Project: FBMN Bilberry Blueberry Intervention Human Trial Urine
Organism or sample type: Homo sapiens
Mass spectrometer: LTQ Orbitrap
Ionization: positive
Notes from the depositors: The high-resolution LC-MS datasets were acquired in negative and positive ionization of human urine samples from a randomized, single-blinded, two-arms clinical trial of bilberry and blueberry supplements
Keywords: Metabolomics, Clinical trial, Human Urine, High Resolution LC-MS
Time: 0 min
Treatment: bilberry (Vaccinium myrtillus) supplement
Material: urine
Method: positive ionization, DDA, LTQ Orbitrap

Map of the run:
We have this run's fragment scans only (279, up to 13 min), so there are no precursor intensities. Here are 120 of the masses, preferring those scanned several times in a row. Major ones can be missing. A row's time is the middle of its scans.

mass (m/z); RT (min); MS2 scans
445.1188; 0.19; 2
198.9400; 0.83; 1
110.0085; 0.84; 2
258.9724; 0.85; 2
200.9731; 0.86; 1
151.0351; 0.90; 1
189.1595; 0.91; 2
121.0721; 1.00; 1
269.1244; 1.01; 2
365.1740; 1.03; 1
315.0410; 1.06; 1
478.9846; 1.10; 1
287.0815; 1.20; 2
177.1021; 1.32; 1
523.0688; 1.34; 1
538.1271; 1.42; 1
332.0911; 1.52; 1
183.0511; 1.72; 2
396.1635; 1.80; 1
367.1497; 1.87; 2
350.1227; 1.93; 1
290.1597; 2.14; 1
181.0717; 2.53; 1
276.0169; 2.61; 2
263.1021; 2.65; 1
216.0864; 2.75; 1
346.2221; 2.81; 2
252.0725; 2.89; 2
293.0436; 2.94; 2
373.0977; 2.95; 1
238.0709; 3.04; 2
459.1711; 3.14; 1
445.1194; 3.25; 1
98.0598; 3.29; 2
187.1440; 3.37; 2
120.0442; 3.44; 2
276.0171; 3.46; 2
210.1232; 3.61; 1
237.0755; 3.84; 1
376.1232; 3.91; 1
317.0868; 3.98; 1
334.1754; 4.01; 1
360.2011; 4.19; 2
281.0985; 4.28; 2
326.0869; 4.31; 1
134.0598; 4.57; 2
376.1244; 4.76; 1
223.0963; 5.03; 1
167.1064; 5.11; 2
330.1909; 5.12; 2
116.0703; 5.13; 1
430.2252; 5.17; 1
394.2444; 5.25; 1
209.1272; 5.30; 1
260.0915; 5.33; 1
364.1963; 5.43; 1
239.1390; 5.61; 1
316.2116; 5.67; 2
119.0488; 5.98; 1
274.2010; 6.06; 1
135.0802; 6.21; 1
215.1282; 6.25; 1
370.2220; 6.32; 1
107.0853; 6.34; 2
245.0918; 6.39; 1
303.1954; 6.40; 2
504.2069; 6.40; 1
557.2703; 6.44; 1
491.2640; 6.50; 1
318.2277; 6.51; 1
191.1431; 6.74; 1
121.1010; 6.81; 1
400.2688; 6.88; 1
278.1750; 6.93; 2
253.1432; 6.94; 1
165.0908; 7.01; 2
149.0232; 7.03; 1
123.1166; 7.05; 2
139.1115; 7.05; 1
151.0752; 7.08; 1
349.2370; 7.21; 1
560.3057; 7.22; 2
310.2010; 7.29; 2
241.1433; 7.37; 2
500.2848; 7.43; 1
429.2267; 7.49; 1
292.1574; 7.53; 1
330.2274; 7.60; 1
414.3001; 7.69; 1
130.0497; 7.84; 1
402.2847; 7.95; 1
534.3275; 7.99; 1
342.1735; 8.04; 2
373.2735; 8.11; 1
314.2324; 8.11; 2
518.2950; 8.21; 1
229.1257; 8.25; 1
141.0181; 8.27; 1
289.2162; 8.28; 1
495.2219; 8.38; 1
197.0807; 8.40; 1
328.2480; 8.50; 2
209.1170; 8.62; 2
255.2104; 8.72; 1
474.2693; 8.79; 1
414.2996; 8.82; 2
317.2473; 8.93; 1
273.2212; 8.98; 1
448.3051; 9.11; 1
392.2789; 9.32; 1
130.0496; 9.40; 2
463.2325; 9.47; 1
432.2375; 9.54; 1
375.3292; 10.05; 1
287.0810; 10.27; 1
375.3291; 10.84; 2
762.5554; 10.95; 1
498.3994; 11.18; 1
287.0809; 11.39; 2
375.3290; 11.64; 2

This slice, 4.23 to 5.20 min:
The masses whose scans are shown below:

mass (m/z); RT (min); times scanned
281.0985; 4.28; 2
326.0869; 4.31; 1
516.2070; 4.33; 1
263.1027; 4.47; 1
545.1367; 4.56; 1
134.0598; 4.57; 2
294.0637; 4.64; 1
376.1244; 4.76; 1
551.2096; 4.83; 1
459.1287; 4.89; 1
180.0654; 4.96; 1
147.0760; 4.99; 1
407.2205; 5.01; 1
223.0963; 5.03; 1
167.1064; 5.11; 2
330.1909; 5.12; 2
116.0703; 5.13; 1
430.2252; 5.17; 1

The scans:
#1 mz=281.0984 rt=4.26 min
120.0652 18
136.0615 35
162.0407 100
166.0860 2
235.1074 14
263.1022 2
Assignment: [M+H]+ of C10H12N6O4; best candidate, uncertain: 3-hydroxy-2-(7H-purin-6-ylcarbamoylamino)butanoic acid, CC(O)C(NC(=O)Nc1ncnc2nc[nH]c12)C(=O)O.
Structure candidates for C10H12N6O4 [M+H]+, most likely first: 0.64 3-hydroxy-2-(7H-purin-6-ylcarbamoylamino)butanoic acid, CC(O)C(NC(=O)Nc1ncnc2nc[nH]c12)C(=O)O; 0.36 other
Assigned peaks: 120.0652: C4H10NO3+; 136.0615: C5H6N5+; 162.0407: C6H4N5O+

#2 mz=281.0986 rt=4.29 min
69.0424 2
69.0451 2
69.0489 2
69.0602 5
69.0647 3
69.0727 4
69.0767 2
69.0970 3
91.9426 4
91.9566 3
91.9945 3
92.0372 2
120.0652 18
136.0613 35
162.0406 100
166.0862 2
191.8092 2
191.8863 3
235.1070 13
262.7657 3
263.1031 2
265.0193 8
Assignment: No formula scored well. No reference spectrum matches.

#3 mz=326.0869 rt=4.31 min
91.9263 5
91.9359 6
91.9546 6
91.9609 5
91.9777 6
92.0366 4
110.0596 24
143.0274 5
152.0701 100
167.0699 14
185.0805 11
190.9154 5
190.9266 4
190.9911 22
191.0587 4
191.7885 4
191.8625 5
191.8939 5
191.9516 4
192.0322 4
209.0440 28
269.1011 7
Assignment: Tentative composition C14H16NO8+.
Assigned peaks: 110.0596: C6H8NO+; 152.0701: C8H10NO2+; 167.0699: C9H11O3+; 185.0805: C9H13O4+; 209.0440: C10H9O5+

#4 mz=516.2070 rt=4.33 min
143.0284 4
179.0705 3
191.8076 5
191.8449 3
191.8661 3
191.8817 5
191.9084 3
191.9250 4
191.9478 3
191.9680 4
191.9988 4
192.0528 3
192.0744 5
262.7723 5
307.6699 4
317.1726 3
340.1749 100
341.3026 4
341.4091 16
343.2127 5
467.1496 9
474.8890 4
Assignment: Tentative composition C23H34NO12+.
Assigned peaks: 340.1749: C17H26NO6+

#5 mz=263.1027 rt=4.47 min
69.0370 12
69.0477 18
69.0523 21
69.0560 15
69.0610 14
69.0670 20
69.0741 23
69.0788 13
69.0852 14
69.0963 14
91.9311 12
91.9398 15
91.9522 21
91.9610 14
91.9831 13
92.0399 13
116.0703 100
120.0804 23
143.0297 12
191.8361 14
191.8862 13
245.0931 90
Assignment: Tentative composition C13H15N2O4+. This scan alone may not settle the call. Some main peaks are unassigned, so the spectrum may be mixed.

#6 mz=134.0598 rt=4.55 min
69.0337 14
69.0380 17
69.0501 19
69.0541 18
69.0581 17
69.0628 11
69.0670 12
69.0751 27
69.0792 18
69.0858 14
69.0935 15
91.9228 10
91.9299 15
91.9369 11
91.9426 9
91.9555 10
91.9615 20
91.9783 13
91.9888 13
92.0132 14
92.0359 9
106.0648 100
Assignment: Ion formula C8H8NO+; adduct and structure open. Some main peaks are unassigned, so the spectrum may be mixed.

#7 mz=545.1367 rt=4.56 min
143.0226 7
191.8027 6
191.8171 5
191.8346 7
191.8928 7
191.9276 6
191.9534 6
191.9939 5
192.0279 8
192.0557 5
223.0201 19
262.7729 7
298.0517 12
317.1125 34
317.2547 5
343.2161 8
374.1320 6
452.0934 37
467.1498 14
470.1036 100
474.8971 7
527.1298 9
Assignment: Ion C21H29N4O9S2+, likely [M+H]+ of C21H28N4O9S2; structure open. Likely class: Carboxylic acids and derivatives.
Structure candidates for C21H28N4O9S2 [M+H]+, most likely first: 0.17 NC(CSSCC(NC(=O)CCC(NC(=O)Cc1ccccc1)C(=O)O)C(=O)NCC(=O)O)C(=O)O (in silico); 0.83 other
Assigned peaks: 191.9534: C3H2N3O3S2+; 191.9939: C9H6NS2+; 192.0279: C9H6NO4+; 452.0934: C19H22N3O6S2+ loss of C2H7NO3; 470.1036: C19H24N3O7S2+ loss of C2H5NO2

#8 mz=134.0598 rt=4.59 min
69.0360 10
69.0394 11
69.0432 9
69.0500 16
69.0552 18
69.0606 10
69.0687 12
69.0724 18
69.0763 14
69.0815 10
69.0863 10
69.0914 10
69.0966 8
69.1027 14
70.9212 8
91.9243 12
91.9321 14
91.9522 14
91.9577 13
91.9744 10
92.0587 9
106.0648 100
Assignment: Ion formula C8H8NO+; adduct and structure open. This scan alone may not settle the call. Some main peaks are unassigned, so the spectrum may be mixed.

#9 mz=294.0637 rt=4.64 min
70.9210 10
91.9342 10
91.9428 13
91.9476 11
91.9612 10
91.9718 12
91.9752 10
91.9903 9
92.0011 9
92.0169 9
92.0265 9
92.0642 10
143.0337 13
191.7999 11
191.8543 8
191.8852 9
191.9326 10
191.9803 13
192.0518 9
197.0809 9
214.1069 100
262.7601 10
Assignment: Tentative composition C10H16NO7S+.
Assigned peaks: 92.0169: C2H6NOS+; 197.0809: C10H13O4+ loss of H3NO3S; 214.1069: C10H16NO4+ loss of SO3

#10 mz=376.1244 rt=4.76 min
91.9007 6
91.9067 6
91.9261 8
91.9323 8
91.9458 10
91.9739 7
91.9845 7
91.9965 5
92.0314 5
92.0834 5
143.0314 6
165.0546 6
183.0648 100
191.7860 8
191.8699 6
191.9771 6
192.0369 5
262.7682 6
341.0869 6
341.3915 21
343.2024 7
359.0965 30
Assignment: Mass differences fit NH3 to 359.0965. Candidate ion formulas, none certain: C15H22NO10+, score 0.28. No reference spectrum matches.

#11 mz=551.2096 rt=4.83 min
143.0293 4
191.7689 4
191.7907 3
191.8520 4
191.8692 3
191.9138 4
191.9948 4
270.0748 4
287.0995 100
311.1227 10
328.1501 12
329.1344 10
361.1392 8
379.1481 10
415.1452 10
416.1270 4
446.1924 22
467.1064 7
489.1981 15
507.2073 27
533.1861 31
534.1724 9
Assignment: [2M+Na]+ of C13H16N2O4; best candidate, uncertain: Phenylacetylglutamine, NC(=O)CCC(NC(=O)Cc1ccccc1)C(=O)O. This ion alone may not settle the call.
Assigned peaks: 287.0995: C13H16N2NaO4+; 311.1227: C14H19N2O6+; 379.1481: C18H23N2O7+; 415.1452: C19H24N2NaO7+

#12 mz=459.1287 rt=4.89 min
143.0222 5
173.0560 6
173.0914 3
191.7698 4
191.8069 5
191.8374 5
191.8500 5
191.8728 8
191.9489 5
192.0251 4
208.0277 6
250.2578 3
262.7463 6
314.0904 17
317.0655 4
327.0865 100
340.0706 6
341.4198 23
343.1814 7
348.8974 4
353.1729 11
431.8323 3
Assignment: Ion C16H23N6O8S+, likely [M+H]+ of C16H22N6O8S; structure open.
Structure candidates for C16H22N6O8S [M+H]+, most likely first: 0.45 CSc1nc(NC(=O)NC(C(=O)O)C(C)O)c2ncn(C3OC(CO)C(O)C3O)c2n1; 0.07 CSc1nc(NC(=O)NC(C(=O)O)C(C)O)c2ncn(C3(CO)OCC(O)C3O)c2n1; 0.03 CSc1nc(NC(=O)NC(C(=O)O)C(C)O)c2ncn(C3(O)COC(CO)C3O)c2n1; 0.03 CSc1ncc2nc(NC(=O)NC(C(=O)O)C(C)O)n(C3OC(CO)C(O)C3O)c2n1; 0.42 other
Assigned peaks: 317.0655: C9H13N6O5S+; 327.0865: C11H15N6O4S+; 340.0706: C12H14N5O5S+

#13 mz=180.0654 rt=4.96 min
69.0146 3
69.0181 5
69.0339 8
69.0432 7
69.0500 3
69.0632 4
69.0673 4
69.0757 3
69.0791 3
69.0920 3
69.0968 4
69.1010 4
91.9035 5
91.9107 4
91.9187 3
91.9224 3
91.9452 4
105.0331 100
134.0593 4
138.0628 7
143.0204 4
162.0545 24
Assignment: [M+H]+ of C9H9NO3; best candidate, uncertain: Hippuric acid, O=C(O)CNC(=O)c1ccccc1.
Structure candidates for C9H9NO3 [M+H]+, most likely first: 0.57 Hippuric acid, O=C(O)CNC(=O)c1ccccc1; 0.04 O=C(O)CNC=C1C=CC=CC1=O; 0.39 other
Assigned peaks: 69.0339: C4H5O+; 105.0331: C7H5O+ loss of C2H5NO2; 162.0545: C9H8NO2+ loss of H2O

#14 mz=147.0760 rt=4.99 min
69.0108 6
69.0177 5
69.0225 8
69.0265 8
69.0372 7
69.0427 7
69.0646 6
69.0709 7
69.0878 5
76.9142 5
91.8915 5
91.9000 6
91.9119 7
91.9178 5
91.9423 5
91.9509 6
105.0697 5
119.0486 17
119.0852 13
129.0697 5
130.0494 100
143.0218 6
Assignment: Tentative composition C5H11N2O3+.
Assigned peaks: 130.0494: C5H8NO3+ loss of NH3

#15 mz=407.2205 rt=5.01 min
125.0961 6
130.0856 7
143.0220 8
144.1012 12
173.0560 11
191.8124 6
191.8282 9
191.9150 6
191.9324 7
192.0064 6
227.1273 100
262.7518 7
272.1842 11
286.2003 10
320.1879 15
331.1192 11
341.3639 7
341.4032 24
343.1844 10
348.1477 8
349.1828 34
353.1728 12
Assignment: Ion formula C18H35N2O6S+; adduct and structure open.
Assigned peaks: 125.0961: C8H13O+; 130.0856: C6H12NO2+; 144.1012: C7H14NO2+; 173.0560: C6H9N2O4+; 227.1273: C12H19O4+; 272.1842: C14H26NO4+; 286.2003: C15H28NO4+; 320.1879: C15H30NO4S+ loss of C3H5NO2; 343.1844: C16H27N2O6+; 348.1477: C15H26NO6S+ loss of C3H9N; 353.1728: C14H29N2O6S+ loss of C4H6

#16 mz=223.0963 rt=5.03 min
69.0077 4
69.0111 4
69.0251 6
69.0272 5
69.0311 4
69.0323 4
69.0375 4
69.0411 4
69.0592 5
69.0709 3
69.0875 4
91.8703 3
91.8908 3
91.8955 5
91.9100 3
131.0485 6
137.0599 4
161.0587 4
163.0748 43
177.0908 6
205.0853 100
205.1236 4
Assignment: Ion C12H15O4+, likely [M+H]+ of C12H14O4; structure open.
Assigned peaks: 131.0485: C9H7O+ loss of C3H8O3; 163.0748: C10H11O2+ loss of C2H4O2; 177.0908: C11H13O2+ loss of CH2O2; 205.0853: C12H13O3+ loss of H2O

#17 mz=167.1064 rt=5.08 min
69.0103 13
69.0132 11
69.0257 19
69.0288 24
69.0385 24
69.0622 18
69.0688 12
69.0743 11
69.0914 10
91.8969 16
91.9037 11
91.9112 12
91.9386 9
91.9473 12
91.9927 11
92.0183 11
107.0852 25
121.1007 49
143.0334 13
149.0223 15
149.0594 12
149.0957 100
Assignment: Ion C10H15O2+, likely [M+H]+ of C10H14O2; structure open. Some main peaks are unassigned, so the spectrum may be mixed.

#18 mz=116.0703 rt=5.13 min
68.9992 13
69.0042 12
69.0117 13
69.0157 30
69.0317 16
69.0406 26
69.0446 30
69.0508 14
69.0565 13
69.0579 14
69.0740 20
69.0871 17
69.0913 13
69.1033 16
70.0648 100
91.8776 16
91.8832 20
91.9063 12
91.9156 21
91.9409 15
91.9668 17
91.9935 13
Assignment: Ion formula C5H10NO2+; adduct and structure open. Some main peaks are unassigned, so the spectrum may be mixed.

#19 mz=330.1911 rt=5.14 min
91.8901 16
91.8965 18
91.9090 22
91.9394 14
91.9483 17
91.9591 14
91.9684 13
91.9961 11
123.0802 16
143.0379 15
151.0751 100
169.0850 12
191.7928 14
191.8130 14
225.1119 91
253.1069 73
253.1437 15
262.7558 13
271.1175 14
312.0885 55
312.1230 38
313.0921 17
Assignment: Tentative composition C16H28NO6+. Some main peaks are unassigned, so the spectrum may be mixed.

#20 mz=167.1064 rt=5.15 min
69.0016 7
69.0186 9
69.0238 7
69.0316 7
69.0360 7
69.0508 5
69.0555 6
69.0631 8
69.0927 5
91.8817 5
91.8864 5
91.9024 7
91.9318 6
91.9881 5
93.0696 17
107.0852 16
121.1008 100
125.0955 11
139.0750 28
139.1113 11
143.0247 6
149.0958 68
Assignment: Ion C10H15O2+, likely [M+H]+ of C10H14O2; structure open.
Structure candidates for C10H14O2 [M+H]+, most likely first: 0.29 Nepetalactone, CC1=COC(=O)C2C(C)CCC12; 0.15 Rotundifolone, CC(C)=C1CCC2(C)OC2C1=O; 0.11 Mintlactone, CC1=C2CCC(C)CC2OC1=O; 0.11 C=C(C)C1CC(=O)C2(C)OC2C1; 0.34 other
Assigned peaks: 93.0696: C7H9+ loss of C3H6O2; 107.0852: C8H11+ loss of C2H4O2; 121.1008: C9H13+ loss of CH2O2; 125.0955: C8H13O+ loss of C2H2O; 139.0750: C8H11O2+ loss of C2H4; 139.1113: C9H15O+ loss of CO; 149.0958: C10H13O+ loss of H2O

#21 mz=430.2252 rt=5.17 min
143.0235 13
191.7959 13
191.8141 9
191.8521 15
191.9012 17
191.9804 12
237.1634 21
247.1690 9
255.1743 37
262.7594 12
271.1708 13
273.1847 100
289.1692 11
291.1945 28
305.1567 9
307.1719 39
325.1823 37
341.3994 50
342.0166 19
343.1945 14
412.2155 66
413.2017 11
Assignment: Tentative composition C21H36NO6S+.
Assigned peaks: 237.1634: C18H21+; 247.1690: C16H23O2+; 255.1743: C18H23O+; 273.1847: C18H25O2+; 291.1945: C18H27O3+; 305.1567: C18H25O2S+; 307.1719: C18H27O2S+; 325.1823: C18H29O3S+; 412.2155: C21H34NO5S+ loss of H2O

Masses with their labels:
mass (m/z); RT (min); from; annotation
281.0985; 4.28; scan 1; tentatively 3-hydroxy-2-(7H-purin-6-ylcarbamoylamino)butanoic acid, C10H12N6O4 [M+H]+
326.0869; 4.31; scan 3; tentatively C14H16NO8+
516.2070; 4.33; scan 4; tentatively C23H34NO12+
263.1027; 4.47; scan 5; tentatively C13H15N2O4+ (the spectrum may be mixed)
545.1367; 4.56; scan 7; probably C21H28N4O9S2 [M+H]+
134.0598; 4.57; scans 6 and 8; probably C8H8NO+ (the spectrum may be mixed)
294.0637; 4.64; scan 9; tentatively C10H16NO7S+
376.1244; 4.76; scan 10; no label
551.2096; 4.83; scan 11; tentatively Phenylacetylglutamine, C13H16N2O4 [2M+Na]+
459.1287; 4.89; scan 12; probably C16H22N6O8S [M+H]+
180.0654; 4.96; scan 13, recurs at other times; tentatively Hippuric acid, C9H9NO3 [M+H]+ (perhaps background, or a peak's tail)
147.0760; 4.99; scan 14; tentatively C5H11N2O3+
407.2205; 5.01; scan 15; C18H35N2O6S+
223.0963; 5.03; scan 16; probably C12H14O4 [M+H]+
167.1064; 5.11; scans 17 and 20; probably C10H14O2 [M+H]+ (the spectrum may be mixed)
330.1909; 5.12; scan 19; tentatively C16H28NO6+ (the spectrum may be mixed)
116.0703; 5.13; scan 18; probably C5H10NO2+ (the spectrum may be mixed)
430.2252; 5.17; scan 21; tentatively C21H36NO6S+